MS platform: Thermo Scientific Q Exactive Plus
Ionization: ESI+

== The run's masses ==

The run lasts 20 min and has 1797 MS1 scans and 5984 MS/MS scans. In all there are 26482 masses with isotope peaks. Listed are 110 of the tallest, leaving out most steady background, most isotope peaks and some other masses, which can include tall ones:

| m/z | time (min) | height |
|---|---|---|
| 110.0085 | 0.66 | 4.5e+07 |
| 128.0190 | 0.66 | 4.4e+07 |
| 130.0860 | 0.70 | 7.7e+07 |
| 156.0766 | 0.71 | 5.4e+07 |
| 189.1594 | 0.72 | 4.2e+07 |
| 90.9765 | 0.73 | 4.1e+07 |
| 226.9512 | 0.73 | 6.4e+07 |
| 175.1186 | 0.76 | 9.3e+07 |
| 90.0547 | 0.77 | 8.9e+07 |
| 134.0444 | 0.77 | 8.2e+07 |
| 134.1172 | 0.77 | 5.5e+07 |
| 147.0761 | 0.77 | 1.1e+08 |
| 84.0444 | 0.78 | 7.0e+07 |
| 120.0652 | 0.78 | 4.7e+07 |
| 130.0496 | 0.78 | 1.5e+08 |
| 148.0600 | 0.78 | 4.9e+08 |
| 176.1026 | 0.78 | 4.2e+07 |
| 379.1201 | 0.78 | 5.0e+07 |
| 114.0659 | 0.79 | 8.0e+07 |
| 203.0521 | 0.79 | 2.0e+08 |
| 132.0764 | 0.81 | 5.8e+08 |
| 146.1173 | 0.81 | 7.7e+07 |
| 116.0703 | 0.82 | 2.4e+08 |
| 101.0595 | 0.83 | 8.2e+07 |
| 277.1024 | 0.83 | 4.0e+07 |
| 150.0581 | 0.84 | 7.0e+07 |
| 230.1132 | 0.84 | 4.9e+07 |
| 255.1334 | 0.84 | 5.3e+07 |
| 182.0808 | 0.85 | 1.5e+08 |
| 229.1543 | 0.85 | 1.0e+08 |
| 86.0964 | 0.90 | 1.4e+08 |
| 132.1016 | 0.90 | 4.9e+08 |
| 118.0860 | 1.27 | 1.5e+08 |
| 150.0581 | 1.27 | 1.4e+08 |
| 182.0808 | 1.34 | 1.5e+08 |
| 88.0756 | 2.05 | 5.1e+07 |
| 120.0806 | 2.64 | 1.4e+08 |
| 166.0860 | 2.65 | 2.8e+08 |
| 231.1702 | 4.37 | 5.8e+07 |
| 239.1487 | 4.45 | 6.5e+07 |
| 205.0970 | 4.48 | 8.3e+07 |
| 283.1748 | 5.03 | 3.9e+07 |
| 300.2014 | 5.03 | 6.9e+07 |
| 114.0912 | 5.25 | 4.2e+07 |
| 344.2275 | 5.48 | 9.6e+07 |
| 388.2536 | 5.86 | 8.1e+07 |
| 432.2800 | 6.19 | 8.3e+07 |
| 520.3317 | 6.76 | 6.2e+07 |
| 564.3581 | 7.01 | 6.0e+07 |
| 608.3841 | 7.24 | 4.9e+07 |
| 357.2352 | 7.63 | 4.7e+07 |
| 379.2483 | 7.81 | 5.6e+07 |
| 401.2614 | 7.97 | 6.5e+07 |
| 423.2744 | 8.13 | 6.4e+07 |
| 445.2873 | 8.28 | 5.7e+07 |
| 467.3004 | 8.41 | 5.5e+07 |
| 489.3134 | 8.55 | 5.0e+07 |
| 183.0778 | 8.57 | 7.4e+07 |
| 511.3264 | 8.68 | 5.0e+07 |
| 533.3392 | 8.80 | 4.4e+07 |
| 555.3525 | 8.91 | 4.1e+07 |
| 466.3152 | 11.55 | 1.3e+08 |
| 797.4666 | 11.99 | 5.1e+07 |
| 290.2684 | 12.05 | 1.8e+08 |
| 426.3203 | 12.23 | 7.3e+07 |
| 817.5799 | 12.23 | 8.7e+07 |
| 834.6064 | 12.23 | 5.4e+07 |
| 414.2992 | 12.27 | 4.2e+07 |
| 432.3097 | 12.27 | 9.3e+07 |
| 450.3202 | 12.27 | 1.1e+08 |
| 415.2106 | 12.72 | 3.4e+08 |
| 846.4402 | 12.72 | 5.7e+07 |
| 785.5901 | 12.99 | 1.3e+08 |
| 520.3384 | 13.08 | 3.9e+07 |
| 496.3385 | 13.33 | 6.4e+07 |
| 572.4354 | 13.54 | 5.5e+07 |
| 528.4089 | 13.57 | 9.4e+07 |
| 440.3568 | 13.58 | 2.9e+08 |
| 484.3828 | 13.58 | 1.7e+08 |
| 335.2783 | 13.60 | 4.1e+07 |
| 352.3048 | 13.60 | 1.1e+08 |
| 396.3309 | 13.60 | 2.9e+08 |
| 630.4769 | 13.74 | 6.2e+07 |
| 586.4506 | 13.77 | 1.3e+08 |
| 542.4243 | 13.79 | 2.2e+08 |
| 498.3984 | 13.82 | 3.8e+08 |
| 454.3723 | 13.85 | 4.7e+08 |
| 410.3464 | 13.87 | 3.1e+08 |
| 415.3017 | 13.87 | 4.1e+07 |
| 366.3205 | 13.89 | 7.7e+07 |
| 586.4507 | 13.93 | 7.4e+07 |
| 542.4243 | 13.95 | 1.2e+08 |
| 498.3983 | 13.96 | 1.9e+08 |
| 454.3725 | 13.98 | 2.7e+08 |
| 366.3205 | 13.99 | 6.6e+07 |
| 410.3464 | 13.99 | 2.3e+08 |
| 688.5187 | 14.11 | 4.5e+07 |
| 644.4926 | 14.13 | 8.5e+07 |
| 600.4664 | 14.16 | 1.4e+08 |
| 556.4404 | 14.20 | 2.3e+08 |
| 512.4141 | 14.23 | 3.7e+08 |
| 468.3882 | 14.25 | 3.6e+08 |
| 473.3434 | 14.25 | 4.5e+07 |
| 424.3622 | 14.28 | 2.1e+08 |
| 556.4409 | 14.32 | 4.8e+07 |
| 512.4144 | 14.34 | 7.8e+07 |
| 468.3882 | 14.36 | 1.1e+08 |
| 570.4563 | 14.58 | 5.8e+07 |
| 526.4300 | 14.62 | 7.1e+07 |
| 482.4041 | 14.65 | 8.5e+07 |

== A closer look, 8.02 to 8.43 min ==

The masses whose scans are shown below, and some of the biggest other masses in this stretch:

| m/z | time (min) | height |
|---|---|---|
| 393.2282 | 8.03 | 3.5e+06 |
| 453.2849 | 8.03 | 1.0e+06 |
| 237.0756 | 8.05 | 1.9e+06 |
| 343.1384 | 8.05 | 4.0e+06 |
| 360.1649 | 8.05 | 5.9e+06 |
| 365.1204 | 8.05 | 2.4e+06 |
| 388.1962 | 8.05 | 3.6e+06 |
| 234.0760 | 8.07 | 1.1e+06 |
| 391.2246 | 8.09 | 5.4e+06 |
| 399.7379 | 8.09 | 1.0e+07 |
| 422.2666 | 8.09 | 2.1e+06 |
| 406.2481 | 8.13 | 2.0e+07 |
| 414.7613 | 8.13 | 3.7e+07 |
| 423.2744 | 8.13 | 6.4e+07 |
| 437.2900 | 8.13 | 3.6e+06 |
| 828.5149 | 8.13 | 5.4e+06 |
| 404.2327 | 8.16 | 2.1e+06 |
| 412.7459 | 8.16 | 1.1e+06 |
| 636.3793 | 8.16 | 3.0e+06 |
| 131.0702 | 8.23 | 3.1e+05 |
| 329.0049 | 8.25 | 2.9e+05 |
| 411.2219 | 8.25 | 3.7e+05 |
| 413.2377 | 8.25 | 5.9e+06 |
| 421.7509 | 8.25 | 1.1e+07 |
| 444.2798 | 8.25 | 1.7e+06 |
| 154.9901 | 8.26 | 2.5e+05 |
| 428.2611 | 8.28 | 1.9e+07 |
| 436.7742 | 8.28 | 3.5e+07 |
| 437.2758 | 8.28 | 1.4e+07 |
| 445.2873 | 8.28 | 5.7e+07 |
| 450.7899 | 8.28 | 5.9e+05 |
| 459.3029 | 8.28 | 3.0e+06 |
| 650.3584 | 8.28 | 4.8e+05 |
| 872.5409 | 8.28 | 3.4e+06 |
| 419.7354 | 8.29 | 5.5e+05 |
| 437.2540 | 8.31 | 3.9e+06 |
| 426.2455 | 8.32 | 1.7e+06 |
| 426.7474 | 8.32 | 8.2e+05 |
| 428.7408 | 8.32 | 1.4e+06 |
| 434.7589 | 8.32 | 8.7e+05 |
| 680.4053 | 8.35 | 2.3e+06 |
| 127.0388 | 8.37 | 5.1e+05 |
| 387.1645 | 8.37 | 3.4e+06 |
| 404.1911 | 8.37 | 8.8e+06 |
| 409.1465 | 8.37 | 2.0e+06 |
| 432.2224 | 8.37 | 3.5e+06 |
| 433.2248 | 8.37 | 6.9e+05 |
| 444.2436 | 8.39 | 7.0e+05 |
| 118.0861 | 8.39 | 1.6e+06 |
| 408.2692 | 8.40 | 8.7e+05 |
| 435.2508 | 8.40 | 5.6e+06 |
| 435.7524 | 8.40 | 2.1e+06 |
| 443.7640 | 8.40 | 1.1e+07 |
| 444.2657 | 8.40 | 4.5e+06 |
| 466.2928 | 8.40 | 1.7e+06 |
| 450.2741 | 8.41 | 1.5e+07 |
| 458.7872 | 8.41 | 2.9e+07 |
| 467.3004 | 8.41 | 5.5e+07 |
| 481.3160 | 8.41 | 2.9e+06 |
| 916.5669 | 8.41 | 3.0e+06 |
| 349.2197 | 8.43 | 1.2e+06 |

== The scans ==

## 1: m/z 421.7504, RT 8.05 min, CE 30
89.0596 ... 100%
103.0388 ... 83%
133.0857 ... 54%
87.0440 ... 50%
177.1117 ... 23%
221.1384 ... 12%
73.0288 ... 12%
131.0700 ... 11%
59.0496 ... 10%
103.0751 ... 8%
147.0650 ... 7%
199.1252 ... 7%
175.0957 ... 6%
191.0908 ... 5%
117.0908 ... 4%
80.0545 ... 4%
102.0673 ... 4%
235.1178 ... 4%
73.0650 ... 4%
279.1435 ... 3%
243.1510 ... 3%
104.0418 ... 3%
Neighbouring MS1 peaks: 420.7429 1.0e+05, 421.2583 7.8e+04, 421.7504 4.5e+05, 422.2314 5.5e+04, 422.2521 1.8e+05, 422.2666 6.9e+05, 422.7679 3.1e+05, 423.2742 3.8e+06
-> By mass alone: 131.0700 C6H11O3+, 103.0751 C5H11O2+, 103.0388 C4H7O3+, 89.0596 C4H9O2+, 87.0440 C4H7O2+, 73.0288 C3H5O2+, 59.0496 C3H7O+. The spectrum may be mixed.

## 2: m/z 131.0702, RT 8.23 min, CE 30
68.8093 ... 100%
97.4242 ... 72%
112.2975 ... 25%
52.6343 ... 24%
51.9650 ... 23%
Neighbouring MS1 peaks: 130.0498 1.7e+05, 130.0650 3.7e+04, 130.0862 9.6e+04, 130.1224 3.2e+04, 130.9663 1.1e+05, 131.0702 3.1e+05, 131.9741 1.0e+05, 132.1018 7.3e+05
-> Best ion formula, uncertain: C6H11O3+. A better scan would help confirm this. Much of the strong signal is not assigned to this ion.

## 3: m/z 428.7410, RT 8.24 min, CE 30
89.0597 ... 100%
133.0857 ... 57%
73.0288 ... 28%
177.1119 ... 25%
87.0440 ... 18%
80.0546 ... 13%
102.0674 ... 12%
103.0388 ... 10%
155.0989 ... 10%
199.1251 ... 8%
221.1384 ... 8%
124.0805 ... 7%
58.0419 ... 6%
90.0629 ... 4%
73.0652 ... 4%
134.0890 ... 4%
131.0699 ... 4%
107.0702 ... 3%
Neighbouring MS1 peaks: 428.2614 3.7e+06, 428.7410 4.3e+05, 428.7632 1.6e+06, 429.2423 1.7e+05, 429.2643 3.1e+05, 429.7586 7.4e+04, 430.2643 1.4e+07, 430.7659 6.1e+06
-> By mass alone: 103.0388 C4H7O3+, 89.0597 C4H9O2+, 87.0440 C4H7O2+, 73.0288 C3H5O2+. The spectrum may be mixed.

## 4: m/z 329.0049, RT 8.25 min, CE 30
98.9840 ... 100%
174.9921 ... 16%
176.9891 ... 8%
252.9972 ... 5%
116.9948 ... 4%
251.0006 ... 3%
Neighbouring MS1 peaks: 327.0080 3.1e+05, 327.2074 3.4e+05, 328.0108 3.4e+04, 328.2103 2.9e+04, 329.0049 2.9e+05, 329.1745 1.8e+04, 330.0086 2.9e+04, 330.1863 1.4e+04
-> Best ion formula, uncertain: C9H19Cl3O4P+. The selected precursor is its M+2 isotope peak.

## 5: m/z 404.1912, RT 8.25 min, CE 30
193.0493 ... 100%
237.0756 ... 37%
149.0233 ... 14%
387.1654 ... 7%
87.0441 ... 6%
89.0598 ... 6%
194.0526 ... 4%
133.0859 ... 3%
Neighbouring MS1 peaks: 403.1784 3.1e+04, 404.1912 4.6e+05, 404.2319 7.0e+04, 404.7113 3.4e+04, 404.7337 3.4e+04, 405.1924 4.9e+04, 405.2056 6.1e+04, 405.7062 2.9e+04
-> [M+NH4]+ of C18H26O9; a weak lead is O=C(OCCOCCO)c1ccccc1C(=O)OCCOCCOCCO or something close to it.
Structure candidates for C18H26O9 [M+NH4]+, most likely first: O=C(OCCOCCO)c1ccccc1C(=O)OCCOCCOCCO, p=0.24 | O=C(OCCOCCO)c1ccc(C(=O)OCCOCCOCCO)cc1 (in silico), p=0.03 | other, p=0.73
Fragment ions: 87.0441 C4H7O2+ | 89.0598 C4H9O2+ | 149.0233 C8H5O3+ | 193.0493 C10H9O4+ | 387.1654 C18H27O9+

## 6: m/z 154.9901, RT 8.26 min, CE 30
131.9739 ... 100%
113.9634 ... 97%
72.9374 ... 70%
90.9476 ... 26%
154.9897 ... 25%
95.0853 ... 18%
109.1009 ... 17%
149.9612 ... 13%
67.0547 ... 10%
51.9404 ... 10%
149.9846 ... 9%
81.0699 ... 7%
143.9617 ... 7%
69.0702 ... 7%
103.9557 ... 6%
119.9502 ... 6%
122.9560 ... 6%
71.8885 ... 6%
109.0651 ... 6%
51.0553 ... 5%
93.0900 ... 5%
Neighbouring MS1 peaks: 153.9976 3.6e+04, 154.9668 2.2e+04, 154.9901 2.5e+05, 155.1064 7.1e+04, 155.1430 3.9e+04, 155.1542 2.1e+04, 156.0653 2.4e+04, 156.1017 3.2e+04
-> Reads as inorganic or metal-containing ion.

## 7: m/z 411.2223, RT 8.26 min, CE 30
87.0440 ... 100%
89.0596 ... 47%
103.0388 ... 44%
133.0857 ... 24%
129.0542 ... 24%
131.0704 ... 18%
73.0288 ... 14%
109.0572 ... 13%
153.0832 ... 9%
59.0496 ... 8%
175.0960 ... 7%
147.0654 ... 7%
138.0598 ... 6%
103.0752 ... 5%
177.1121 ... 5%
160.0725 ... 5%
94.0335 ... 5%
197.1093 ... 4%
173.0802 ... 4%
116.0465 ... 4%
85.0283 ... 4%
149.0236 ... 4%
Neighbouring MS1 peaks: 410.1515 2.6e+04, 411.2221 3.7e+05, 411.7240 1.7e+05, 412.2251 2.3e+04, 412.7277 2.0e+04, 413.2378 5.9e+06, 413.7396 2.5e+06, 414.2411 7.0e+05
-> Ion C18H35O10+, likely [M+H]+ of C18H34O10; structure open.
Structure candidates for C18H34O10 [M+H]+, most likely first: O=C1COCCOCCOCCOCCOCCOCCOCCOCCO1 (in silico), p=0.15 | other, p=0.85
Fragment ions: 59.0496 C3H7O+ | 73.0288 C3H5O2+ | 85.0283 C4H5O2+ | 87.0440 C4H7O2+ | 89.0596 C4H9O2+ | 103.0388 C4H7O3+ | 103.0752 C5H11O2+ | 129.0542 C6H9O3+ | 131.0704 C6H11O3+ | 147.0654 C6H11O4+ | 173.0802 C8H13O4+ | 175.0960 C8H15O4+ | 177.1121 C8H17O4+

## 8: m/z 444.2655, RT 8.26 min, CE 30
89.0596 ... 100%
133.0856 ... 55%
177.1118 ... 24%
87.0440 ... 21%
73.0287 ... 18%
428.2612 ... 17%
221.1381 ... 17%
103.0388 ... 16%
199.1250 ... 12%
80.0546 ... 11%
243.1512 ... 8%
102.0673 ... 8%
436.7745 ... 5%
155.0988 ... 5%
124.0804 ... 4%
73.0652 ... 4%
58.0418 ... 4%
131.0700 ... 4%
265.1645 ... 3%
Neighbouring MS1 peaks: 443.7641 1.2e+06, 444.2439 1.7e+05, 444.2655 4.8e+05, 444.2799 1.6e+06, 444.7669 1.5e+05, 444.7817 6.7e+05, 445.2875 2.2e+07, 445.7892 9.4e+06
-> By mass alone: 103.0388 C4H7O3+, 89.0596 C4H9O2+, 87.0440 C4H7O2+, 73.0287 C3H5O2+. The spectrum may be mixed.

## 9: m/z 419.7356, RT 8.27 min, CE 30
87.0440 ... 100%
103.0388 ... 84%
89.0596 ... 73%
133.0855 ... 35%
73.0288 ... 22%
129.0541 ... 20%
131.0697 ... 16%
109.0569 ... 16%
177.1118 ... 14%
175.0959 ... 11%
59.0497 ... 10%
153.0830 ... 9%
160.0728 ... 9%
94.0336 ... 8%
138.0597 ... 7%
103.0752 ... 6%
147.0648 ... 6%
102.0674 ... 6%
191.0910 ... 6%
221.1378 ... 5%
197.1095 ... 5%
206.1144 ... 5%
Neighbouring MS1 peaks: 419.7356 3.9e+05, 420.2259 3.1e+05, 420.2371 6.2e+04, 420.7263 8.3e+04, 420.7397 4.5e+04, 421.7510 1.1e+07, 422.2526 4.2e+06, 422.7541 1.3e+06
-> By mass alone: 103.0752 C5H11O2+, 103.0388 C4H7O3+, 89.0596 C4H9O2+, 87.0440 C4H7O2+, 73.0288 C3H5O2+, 59.0497 C3H7O+. The spectrum may be mixed.

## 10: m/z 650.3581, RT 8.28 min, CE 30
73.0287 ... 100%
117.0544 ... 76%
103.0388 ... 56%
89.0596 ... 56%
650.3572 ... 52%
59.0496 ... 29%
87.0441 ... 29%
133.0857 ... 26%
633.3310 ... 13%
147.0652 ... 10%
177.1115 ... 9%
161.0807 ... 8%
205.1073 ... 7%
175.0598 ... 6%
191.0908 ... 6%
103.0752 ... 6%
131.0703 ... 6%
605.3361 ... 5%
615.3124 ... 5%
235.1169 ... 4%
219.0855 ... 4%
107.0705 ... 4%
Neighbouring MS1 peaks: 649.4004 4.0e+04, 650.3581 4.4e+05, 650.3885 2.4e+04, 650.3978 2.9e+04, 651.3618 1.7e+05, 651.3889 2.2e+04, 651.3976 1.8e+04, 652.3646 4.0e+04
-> Ion C27H56NO16+, likely [M+NH4]+ of C27H52O16; structure open. Class: Carboxylic acids and derivatives.
Structure candidates for C27H52O16 [M+NH4]+, most likely first: COC(=O)COCCOCCOCCOCCOCCOCCOCCOCCOCCOCCOCCOCC(=O)O, p=0.15 | O=COCCOCCOCCOCCOCCOCCOCCOCCOCCOCCOCCOCCOCC(=O)O (in silico), p=0.12 | other, p=0.73
Fragment ions: 59.0496 C3H7O+ | 73.0287 C3H5O2+ | 87.0441 C4H7O2+ | 89.0596 C4H9O2+ | 103.0388 C4H7O3+ | 103.0752 C5H11O2+ | 117.0544 C5H9O3+ | 131.0703 C6H11O3+ | 147.0652 C6H11O4+ | 161.0807 C7H13O4+ | 175.0598 C7H11O5+ | 177.1115 C8H17O4+ | 191.0908 C8H15O5+ | 205.1073 C9H17O5+ | 235.1169 C10H19O6+ | 605.3361 C26H53O15+ | 633.3310 C27H53O16+ | 650.3572 C27H56NO16+ (precursor)

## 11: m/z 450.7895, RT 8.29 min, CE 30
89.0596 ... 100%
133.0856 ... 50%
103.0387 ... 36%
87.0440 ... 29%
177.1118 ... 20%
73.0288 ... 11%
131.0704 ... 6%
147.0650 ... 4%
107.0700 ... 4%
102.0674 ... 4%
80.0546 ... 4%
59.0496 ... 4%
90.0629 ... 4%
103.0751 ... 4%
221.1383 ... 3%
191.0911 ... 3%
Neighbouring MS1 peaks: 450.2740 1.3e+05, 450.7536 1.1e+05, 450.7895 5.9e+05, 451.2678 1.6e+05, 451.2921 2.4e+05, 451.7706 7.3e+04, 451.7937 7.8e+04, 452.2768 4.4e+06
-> By mass alone: 131.0704 C6H11O3+, 103.0387 C4H7O3+, 89.0596 C4H9O2+, 87.0440 C4H7O2+, 73.0288 C3H5O2+. The spectrum may be mixed.

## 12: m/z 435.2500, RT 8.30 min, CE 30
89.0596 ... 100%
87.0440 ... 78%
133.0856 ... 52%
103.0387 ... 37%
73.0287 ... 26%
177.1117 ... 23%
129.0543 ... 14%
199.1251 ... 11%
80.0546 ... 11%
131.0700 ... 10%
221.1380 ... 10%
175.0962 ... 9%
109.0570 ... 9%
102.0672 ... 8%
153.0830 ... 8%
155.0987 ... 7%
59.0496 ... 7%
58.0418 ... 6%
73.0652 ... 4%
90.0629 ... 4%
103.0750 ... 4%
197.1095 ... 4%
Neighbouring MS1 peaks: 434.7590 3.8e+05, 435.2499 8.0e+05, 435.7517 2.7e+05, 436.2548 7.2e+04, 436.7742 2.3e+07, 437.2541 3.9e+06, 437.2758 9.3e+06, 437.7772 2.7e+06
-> Reads as multiply charged ion. This ion alone may not settle the call.

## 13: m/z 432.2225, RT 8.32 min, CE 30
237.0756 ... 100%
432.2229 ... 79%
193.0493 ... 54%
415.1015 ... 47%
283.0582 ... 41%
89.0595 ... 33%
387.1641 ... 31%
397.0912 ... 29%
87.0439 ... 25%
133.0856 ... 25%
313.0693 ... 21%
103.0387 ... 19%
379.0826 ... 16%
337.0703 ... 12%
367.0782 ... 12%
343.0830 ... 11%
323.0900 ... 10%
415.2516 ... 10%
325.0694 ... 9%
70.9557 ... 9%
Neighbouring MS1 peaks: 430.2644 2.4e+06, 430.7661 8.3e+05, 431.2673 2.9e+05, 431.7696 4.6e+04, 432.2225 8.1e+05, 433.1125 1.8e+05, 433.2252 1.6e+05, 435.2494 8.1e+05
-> Losses from the precursor: C2H7N to 387.1641. By mass alone: 103.0387 C4H7O3+, 89.0595 C4H9O2+, 87.0439 C4H7O2+.

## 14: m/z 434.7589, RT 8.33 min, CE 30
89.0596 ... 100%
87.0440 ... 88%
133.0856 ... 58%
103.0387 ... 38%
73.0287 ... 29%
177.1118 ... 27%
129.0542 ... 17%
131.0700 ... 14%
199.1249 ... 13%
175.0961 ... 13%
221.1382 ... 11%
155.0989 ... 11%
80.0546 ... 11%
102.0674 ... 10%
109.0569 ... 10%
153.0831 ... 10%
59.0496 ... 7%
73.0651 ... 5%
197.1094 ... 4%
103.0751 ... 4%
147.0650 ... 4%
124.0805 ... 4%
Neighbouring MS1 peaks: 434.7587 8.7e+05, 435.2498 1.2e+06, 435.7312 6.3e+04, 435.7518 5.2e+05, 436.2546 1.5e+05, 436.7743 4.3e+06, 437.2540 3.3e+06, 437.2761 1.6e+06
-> By mass alone: 131.0700 C6H11O3+, 103.0387 C4H7O3+, 89.0596 C4H9O2+, 87.0440 C4H7O2+, 73.0651 C4H9O+, 73.0287 C3H5O2+, 59.0496 C3H7O+. The spectrum may be mixed.

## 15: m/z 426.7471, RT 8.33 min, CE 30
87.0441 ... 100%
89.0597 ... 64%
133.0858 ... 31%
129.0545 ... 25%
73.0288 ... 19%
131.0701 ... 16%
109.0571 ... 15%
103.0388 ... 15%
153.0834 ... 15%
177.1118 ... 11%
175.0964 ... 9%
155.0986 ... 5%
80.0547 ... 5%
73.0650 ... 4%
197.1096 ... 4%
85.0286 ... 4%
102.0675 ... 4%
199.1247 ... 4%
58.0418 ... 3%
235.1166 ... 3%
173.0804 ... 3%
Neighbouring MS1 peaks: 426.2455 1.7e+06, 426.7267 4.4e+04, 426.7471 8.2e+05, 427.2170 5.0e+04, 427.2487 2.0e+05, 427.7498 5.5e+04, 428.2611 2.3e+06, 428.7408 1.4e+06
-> By mass alone: 131.0701 C6H11O3+, 129.0545 C6H9O3+, 103.0388 C4H7O3+, 89.0597 C4H9O2+, 87.0441 C4H7O2+, 73.0288 C3H5O2+. The spectrum may be mixed.

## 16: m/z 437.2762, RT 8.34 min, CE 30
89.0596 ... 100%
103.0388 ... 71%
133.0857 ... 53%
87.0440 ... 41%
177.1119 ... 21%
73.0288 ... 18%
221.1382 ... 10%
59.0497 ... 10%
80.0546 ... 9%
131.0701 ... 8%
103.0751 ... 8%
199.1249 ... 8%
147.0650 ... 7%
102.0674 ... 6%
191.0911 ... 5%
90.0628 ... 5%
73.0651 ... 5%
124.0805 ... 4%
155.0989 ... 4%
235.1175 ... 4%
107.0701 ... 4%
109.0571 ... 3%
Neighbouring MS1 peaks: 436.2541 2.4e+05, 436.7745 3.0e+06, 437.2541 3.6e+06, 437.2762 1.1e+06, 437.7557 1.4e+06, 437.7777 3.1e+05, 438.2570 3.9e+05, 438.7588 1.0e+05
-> By mass alone: 131.0701 C6H11O3+, 103.0751 C5H11O2+, 103.0388 C4H7O3+, 89.0596 C4H9O2+, 87.0440 C4H7O2+, 73.0288 C3H5O2+, 59.0497 C3H7O+. The spectrum may be mixed.

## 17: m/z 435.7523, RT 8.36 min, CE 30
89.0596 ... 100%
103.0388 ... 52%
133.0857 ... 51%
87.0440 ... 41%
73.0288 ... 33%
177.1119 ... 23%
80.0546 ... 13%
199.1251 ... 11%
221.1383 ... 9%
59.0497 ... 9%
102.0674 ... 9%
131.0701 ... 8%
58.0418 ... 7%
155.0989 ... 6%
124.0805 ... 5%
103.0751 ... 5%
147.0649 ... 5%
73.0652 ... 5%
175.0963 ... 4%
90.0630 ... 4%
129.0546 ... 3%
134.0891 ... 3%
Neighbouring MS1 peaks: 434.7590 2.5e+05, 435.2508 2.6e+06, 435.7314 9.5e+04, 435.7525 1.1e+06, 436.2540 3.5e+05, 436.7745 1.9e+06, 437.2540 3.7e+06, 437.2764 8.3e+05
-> By mass alone: 131.0701 C6H11O3+, 103.0751 C5H11O2+, 103.0388 C4H7O3+, 89.0596 C4H9O2+, 87.0440 C4H7O2+, 73.0288 C3H5O2+, 59.0497 C3H7O+. The spectrum may be mixed.

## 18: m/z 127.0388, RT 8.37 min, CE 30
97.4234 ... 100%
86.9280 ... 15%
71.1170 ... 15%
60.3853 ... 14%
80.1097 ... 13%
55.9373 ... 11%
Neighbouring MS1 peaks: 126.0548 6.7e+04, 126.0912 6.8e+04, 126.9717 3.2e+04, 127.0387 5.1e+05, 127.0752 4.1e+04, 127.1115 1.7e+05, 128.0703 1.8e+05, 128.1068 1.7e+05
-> Best ion formula, uncertain: C6H7O3+. Much of the strong signal is not assigned to this ion.

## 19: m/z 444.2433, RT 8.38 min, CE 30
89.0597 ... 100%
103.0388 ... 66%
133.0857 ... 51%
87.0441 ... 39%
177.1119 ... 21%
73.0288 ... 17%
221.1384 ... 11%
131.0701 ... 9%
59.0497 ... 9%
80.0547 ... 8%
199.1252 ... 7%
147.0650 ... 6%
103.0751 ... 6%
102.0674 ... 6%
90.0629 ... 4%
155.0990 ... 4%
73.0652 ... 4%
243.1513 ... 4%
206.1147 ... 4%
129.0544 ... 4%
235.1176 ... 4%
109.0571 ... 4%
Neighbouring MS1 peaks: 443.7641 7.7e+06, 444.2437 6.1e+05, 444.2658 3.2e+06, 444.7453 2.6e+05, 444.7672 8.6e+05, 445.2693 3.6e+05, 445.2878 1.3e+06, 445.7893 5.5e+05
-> Candidate ion formulas, none certain: C18H38NO11+, score 0.87. The first would be C18H34O11 as [M+NH4]+. Under C18H38NO11+: assigned product ions: 221.1384 C10H21O5+, 177.1119 C8H17O4+, 147.0650 C6H11O4+, 131.0701 C6H11O3+, 103.0751 C5H11O2+, 103.0388 C4H7O3+, 89.0597 C4H9O2+, 87.0441 C4H7O2+, 73.0288 C3H5O2+, 59.0497 C3H7O+. The spectrum may be mixed.

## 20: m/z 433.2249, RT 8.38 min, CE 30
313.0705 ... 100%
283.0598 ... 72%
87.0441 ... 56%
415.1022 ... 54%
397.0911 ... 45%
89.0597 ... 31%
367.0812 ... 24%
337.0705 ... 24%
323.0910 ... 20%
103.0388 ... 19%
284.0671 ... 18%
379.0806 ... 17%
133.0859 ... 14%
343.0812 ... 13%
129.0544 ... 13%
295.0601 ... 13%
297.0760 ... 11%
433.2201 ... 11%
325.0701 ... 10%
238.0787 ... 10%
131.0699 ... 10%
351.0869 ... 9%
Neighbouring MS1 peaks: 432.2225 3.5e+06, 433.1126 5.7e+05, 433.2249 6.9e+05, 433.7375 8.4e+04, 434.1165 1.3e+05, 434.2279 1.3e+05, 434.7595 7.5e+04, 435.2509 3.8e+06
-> Best ion formula, uncertain: C20H34NO9+. The selected precursor is its M+1 isotope peak.

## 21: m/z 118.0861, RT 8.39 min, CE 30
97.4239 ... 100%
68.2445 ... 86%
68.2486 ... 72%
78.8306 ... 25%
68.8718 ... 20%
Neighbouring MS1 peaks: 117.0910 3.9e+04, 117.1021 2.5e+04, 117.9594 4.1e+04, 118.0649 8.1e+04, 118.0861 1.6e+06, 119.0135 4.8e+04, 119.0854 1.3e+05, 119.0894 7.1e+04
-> Best ion formula, uncertain: C5H12NO2+. A better scan would help confirm this. Much of the strong signal is not assigned to this ion.

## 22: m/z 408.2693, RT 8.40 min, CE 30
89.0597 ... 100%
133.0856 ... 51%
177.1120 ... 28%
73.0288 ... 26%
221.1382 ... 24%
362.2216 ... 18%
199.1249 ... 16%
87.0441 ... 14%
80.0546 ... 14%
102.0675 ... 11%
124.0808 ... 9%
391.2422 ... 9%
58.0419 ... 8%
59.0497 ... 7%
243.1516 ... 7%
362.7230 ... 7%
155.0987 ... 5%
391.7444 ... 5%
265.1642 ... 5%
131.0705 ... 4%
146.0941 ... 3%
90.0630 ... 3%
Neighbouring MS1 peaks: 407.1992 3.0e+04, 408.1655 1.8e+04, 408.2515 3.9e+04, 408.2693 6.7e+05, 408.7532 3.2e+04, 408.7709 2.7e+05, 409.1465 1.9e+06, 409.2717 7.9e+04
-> By mass alone: 89.0597 C4H9O2+, 87.0441 C4H7O2+, 73.0288 C3H5O2+, 59.0497 C3H7O+. Candidate ion formulas, none certain: C18H38N3O7+, score 0.43.

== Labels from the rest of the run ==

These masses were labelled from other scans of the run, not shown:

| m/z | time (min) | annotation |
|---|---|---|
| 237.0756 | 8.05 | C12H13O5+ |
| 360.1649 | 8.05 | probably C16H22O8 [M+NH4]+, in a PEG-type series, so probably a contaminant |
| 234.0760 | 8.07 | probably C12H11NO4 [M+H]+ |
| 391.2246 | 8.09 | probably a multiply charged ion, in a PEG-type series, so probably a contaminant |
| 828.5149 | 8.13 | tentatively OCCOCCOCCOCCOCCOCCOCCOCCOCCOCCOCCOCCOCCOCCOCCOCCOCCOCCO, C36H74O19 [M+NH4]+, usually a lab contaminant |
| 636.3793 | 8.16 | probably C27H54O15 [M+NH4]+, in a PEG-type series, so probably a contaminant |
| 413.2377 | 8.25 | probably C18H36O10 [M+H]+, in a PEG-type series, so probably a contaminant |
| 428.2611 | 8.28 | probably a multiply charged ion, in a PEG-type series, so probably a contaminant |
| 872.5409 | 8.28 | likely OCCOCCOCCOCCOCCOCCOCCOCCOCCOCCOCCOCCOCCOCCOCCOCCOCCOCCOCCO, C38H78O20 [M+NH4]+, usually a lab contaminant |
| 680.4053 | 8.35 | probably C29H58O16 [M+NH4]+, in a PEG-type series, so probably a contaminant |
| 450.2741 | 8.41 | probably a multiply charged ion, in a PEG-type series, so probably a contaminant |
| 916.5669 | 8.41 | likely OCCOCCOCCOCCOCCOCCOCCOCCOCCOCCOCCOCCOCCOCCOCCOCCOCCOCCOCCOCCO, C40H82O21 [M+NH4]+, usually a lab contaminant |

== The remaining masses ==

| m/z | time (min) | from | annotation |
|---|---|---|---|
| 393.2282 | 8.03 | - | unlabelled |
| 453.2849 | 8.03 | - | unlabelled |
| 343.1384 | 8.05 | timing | probably [M+H]+ of the molecule that gives 360.1649 (C16H22O8), in a PEG-type series, so probably a contaminant |
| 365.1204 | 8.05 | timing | probably [M+Na]+ of the molecule that gives 360.1649 (C16H22O8), in a PEG-type series, so probably a contaminant |
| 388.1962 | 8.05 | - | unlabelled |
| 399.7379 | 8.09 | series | likely a PEG-type polymer or detergent, in a series with steps of C2H4O |
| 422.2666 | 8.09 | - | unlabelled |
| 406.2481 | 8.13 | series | likely a PEG-type polymer or detergent, in a series with steps of C2H4O |
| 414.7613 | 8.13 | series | likely a PEG-type polymer or detergent, in a series with steps of C2H4O |
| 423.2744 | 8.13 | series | likely a PEG-type polymer or detergent, in a series with steps of C2H4O |
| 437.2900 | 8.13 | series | likely a PEG-type polymer or detergent, in a series with steps of C2H4O |
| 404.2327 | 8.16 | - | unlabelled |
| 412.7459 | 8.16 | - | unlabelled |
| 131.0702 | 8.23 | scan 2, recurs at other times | tentatively C6H11O3+ (the spectrum may be mixed) (perhaps background, or a peak's tail) |
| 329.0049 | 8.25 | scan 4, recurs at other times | perhaps an isotope peak of C9H19Cl3O4P+ (perhaps background, or a peak's tail) |
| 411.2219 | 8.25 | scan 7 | probably C18H34O10 [M+H]+ |
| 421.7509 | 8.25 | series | likely a PEG-type polymer or detergent, in a series with steps of C2H4O |
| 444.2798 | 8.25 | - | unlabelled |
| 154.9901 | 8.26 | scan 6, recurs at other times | probably an inorganic or metal-containing ion (perhaps background, or a peak's tail) |
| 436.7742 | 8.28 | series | likely a PEG-type polymer or detergent, in a series with steps of C2H4O |
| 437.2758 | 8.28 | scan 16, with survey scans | probably an isotope peak of 436.7742 |
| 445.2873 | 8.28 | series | likely a PEG-type polymer or detergent, in a series with steps of C2H4O |
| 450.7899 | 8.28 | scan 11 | unlabelled |
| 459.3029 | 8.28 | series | likely a PEG-type polymer or detergent, in a series with steps of C2H4O |
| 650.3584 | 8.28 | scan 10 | probably C27H52O16 [M+NH4]+ |
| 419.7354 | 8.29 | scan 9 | unlabelled |
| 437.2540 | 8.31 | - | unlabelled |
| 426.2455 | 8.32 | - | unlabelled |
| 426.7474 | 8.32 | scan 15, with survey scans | probably an isotope peak of 426.2455 |
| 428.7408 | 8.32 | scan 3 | unlabelled |
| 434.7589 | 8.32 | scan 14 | unlabelled |
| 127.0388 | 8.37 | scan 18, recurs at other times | tentatively C6H7O3+ (the spectrum may be mixed) (perhaps background, or a peak's tail) |
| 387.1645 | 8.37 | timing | probably [M+H]+ of the molecule that gives 404.1911 (tentatively O=C(OCCOCCO)c1ccccc1C(=O)OCCOCCOCCO or an isomer), usually a lab contaminant |
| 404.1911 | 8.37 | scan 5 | tentatively O=C(OCCOCCO)c1ccccc1C(=O)OCCOCCOCCO or an isomer, C18H26O9 [M+NH4]+, usually a lab contaminant |
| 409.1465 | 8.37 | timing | probably [M+Na]+ of the molecule that gives 404.1911 (tentatively O=C(OCCOCCO)c1ccccc1C(=O)OCCOCCOCCO or an isomer), usually a lab contaminant |
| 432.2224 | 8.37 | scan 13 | unlabelled |
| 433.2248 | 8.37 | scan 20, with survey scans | probably an isotope peak of 432.2224 |
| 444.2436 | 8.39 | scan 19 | unlabelled |
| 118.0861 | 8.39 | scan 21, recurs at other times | tentatively C5H12NO2+ (the spectrum may be mixed) (perhaps background, or a peak's tail) |
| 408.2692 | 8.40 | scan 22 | unlabelled |
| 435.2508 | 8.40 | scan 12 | probably a multiply charged ion, in a PEG-type series, so probably a contaminant |
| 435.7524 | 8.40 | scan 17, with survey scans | probably an isotope peak of 435.2508 |
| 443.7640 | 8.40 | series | likely a PEG-type polymer or detergent, in a series with steps of C2H4O |
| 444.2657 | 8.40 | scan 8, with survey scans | probably an isotope peak of 443.7640 |
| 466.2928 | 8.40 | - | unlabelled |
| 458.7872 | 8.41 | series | likely a PEG-type polymer or detergent, in a series with steps of C2H4O |
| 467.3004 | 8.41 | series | likely a PEG-type polymer or detergent, in a series with steps of C2H4O |
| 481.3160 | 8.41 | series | likely a PEG-type polymer or detergent, in a series with steps of C2H4O |
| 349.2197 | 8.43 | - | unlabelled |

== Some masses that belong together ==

- At 8.05 min, 3 masses probably come from one molecule, C16H22O8, in a PEG-type series, so probably a contaminant: 360.1649 [M+NH4]+, 343.1384 [M+H]+ and 365.1204 [M+Na]+.
- At 8.37 min, 3 masses probably come from one molecule, tentatively O=C(OCCOCCO)c1ccccc1C(=O)OCCOCCOCCO or an isomer (C18H26O9), usually a lab contaminant: 404.1911 [M+NH4]+, 387.1645 [M+H]+ and 409.1465 [M+Na]+.